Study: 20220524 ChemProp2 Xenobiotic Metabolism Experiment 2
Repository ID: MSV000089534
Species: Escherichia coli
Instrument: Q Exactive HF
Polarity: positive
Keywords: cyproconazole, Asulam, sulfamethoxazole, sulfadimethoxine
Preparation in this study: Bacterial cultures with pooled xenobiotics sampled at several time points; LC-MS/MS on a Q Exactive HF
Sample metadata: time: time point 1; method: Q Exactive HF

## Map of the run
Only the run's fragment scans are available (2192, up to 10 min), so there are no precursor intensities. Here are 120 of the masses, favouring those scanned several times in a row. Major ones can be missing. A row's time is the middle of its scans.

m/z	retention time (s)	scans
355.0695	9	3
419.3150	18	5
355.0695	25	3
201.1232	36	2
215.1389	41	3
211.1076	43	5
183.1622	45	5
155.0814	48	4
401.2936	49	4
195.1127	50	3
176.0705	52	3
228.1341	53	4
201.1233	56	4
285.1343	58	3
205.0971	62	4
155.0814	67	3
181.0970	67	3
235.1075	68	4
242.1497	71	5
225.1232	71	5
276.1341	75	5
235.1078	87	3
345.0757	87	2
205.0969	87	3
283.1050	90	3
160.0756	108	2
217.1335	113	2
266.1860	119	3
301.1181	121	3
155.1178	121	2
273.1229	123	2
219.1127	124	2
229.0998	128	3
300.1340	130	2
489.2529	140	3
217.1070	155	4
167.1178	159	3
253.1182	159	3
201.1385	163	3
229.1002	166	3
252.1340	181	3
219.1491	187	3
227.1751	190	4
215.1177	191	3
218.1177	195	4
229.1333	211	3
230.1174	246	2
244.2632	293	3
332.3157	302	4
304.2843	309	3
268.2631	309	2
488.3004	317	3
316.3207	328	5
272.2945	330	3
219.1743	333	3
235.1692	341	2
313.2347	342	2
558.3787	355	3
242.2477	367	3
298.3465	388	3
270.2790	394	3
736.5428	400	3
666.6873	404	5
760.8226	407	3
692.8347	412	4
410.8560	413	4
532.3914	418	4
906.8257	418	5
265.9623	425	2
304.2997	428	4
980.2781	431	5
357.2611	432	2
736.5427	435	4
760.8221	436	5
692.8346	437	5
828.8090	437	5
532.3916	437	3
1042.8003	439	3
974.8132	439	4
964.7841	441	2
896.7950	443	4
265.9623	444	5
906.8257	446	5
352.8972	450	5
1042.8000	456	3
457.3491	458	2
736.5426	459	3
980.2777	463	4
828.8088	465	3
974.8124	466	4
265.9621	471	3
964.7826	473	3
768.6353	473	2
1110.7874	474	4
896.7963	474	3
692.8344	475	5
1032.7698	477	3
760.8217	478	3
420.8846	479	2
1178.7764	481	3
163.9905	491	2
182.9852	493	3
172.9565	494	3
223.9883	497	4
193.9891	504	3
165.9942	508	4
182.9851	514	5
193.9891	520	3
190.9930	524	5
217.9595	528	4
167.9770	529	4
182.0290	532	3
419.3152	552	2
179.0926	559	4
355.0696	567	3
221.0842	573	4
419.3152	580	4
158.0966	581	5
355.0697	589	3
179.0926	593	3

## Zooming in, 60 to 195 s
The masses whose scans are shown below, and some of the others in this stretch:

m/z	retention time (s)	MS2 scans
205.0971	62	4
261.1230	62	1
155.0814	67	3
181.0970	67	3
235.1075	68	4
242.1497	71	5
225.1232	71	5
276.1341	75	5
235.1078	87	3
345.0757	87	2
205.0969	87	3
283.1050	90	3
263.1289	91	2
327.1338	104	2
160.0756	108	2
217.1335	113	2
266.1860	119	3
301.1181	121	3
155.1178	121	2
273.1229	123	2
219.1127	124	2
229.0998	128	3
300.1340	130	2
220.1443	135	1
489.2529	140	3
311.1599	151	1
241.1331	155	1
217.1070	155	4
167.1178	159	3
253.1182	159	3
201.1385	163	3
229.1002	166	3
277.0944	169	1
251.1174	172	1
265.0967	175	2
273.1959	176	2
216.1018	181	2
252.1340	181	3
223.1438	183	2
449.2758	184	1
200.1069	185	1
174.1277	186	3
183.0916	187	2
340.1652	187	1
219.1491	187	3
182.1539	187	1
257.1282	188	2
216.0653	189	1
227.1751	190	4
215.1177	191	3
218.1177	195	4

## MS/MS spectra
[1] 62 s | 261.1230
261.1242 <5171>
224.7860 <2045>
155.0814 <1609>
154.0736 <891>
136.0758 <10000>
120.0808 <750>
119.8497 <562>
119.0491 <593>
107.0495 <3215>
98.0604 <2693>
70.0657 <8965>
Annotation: [M+H]+, C14H16N2O3, O=C1C(Cc2ccc(O)cc2)N=C(O)C2CCCN12, cyclo(tyrosyl-prolyl) [level 2] A positional isomer or stereoisomer could give the same spectrum. Compound class: Organic acids and derivatives / Carboxylic acids and derivatives.

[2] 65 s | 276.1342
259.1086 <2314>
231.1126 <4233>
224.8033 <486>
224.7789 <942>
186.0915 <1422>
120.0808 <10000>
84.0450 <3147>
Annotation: The ion is C14H18N3O3+. Likely class: Carboxylic acids and derivatives.

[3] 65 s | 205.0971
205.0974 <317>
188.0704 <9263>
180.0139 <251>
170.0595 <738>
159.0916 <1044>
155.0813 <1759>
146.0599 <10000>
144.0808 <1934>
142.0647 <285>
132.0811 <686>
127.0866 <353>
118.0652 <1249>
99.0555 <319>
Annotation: Neutral formula C11H12N2O2 ([M+H]+); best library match Tryptophan, SMILES NC(Cc1c[nH]c2ccccc12)C(=O)O. The isomer O=C(O)CNCc1c[nH]c2ccccc12 fits about as well. (Organoheterocyclic compounds / Indoles and derivatives)

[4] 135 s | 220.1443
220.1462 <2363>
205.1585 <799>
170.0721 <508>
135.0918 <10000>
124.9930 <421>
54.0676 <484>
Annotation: Likely formula C12H17N3O ([M+H]+, ion C12H18N3O+).
Possible structures for C12H17N3O [M+H]+ (probability):
  1-[4-(4-aminophenyl)-1-piperazinyl]ethanone, CC(=O)N1CCN(c2ccc(N)cc2)CC1, p=0.10
  not listed, p=0.90

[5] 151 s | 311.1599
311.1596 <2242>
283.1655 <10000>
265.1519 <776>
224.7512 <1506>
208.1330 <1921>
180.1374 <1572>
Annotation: Assigned product ions: 283.1655 C14H23N2O4+, 208.1330 C12H18NO2+. The ion is C15H23N2O5+.

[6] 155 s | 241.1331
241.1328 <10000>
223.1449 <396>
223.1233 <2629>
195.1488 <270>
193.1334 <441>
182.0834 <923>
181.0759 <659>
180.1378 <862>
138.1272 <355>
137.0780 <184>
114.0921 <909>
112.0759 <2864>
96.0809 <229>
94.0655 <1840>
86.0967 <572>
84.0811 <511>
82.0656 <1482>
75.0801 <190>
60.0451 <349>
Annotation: Likely formula C15H16N2O ([M+H]+, ion C15H17N2O+).
Possible structures for C15H16N2O [M+H]+ (probability):
  4-(9H-pyrido[3,4-b]indol-1-yl)butan-1-ol, OCCCCc1nccc2c1[nH]c1ccccc12, p=0.22
  CC(O)CCc1nccc2c1[nH]c1ccccc12 (in silico), p=0.03
  2-methyl-3-(9H-pyrido[3,4-b]indol-1-yl)propan-1-ol, CC(CO)Cc1nccc2c1[nH]c1ccccc12, p=0.03
  not listed, p=0.72

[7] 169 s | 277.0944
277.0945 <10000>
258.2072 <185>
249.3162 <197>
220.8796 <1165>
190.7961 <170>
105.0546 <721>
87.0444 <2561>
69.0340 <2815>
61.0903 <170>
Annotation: Tentative composition C12H18KN2O3+. This ion alone may not settle the call.

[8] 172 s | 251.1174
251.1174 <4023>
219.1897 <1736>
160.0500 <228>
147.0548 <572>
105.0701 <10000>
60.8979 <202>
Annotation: Assigned ions: 147.0548 C8H7N2O+, 105.0701 C8H9+. Tentative composition C16H15N2O+.
Possible structures for C16H14N2O [M+H]+ (probability):
  3-[(2-methylphenyl)methyl]quinazolin-4-one, Cc1ccccc1Cn1cnc2ccccc2c1=O, p=0.17
  not listed, p=0.83

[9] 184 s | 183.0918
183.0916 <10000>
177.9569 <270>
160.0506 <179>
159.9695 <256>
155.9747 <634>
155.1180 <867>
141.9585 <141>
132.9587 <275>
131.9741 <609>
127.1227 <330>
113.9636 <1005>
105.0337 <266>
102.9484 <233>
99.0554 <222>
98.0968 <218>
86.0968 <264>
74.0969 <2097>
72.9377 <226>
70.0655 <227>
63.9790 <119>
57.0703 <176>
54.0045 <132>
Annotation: By mass alone: 86.0968 C5H12N+, 74.0969 C4H12N+, 57.0703 C4H9+.

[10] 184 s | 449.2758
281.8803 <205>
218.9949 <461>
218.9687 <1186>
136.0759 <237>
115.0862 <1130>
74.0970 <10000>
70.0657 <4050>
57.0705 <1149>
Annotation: By mass alone: 115.0862 C5H11N2O+, 74.0970 C4H12N+.

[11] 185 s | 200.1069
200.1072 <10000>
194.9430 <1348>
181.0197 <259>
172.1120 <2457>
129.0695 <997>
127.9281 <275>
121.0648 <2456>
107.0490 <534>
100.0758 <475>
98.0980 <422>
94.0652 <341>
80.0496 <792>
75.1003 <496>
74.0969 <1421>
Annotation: Tentative composition C13H14NO+.

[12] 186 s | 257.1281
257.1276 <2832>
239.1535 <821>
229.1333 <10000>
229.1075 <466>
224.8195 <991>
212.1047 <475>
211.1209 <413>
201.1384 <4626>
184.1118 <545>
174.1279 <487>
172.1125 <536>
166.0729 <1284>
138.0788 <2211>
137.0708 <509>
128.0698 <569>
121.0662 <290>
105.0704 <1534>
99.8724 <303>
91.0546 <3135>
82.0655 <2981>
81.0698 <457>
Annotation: The ion is C15H17N2O2+. Likely class: Carboxylic acids and derivatives.

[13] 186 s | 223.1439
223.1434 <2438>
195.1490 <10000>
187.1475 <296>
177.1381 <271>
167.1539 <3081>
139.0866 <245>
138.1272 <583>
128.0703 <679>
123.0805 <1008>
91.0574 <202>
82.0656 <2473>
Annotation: The ion is C12H19N2O2+. Likely class: Carboxylic acids and derivatives.

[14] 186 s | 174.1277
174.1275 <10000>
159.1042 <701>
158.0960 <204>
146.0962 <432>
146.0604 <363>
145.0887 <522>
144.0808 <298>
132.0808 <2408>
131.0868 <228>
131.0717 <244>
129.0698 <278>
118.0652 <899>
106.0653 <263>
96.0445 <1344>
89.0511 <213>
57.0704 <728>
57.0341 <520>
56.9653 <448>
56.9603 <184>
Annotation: The ion is C12H16N+.
Possible structures for C12H15N [M+H]+ (probability):
  2,2,4-Trimethyl-1,2-dihydroquinoline, CC1=CC(C)(C)Nc2ccccc21, p=0.36
  not listed, p=0.64

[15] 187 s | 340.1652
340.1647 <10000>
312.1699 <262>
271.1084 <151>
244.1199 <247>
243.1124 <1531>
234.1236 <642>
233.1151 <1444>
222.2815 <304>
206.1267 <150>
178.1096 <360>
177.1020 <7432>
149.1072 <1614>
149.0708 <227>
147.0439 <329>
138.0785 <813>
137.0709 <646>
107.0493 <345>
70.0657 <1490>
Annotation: The ion is C19H22N3O3+.

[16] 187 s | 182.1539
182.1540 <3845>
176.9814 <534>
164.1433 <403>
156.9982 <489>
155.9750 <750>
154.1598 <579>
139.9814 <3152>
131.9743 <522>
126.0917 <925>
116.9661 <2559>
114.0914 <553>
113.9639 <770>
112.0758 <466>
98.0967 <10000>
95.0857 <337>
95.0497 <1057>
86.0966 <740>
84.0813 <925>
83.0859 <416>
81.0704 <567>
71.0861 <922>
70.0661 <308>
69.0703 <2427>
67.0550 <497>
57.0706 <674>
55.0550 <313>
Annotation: The ion is C11H20NO+. Possibly formed in the source.

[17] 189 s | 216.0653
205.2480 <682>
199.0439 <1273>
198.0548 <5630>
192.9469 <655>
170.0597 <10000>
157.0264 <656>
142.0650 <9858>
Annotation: Assigned product ions: 170.0597 C11H8NO+, 142.0650 C10H8N+. Likely formula C12H9NO3 ([M+H]+, ion C12H10NO3+).

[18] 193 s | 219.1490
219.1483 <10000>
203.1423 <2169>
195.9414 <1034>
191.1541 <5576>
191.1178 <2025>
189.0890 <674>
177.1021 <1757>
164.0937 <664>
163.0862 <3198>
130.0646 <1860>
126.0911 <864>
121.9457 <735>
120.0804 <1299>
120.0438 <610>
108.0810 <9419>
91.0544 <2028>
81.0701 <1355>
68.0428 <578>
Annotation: Fragment formulas: 191.1541 C12H19N2+, 108.0810 C7H10N+. The ion is C13H19N2O+.

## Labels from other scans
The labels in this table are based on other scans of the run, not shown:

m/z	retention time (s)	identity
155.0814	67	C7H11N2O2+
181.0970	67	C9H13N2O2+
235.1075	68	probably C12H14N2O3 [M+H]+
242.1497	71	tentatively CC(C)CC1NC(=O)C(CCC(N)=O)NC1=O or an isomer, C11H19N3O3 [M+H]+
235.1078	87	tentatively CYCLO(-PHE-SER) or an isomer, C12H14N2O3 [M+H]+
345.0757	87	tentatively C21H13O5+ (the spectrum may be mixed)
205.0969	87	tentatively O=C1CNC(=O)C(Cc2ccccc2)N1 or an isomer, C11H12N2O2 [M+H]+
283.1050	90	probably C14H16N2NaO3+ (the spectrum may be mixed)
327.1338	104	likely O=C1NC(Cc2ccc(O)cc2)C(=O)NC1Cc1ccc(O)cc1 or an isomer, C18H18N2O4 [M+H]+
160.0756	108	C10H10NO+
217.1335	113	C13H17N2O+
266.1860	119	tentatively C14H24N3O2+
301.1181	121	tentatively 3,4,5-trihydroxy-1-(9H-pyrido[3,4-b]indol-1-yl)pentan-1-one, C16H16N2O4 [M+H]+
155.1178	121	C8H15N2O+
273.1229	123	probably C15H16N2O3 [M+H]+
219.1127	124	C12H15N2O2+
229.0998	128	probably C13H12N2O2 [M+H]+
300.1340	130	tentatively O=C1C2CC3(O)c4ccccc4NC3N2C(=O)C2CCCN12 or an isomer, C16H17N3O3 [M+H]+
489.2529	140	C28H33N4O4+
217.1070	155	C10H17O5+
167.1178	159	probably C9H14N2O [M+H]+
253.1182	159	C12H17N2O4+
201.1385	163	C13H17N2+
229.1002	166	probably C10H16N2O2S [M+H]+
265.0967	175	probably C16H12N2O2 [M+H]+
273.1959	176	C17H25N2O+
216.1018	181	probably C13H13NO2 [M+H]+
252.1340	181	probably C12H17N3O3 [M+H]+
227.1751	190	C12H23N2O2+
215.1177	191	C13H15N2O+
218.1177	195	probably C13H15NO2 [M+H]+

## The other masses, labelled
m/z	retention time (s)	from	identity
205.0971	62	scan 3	putatively Tryptophan or an isomer, C11H12N2O2 [M+H]+
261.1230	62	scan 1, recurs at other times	putatively cyclo(tyrosyl-prolyl), C14H16N2O3 [M+H]+ (perhaps background, or a peak's tail)
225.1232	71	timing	probably [M+H-NH3]+ of the molecule that gives 242.1497 (tentatively CC(C)CC1NC(=O)C(CCC(N)=O)NC1=O or an isomer)
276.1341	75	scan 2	C14H18N3O3+
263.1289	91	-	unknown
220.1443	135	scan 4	probably C12H17N3O [M+H]+
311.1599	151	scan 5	C15H23N2O5+
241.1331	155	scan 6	probably C15H16N2O [M+H]+
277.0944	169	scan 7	tentatively C12H18KN2O3+
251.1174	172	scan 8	tentatively C16H15N2O+
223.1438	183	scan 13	C12H19N2O2+
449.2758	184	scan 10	unknown
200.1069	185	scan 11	tentatively C13H14NO+
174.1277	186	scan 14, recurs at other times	C12H16N+ (perhaps background, or a peak's tail)
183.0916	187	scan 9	unknown
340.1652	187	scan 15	C19H22N3O3+
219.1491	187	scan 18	C13H19N2O+
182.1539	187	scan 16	C11H20NO+
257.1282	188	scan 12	C15H17N2O2+
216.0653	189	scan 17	probably C12H9NO3 [M+H]+

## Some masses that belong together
- At 71 s, 2 masses probably come from one molecule, tentatively CC(C)CC1NC(=O)C(CCC(N)=O)NC1=O or an isomer (C11H19N3O3): 242.1497 [M+H]+ and 225.1232 [M+H-NH3]+.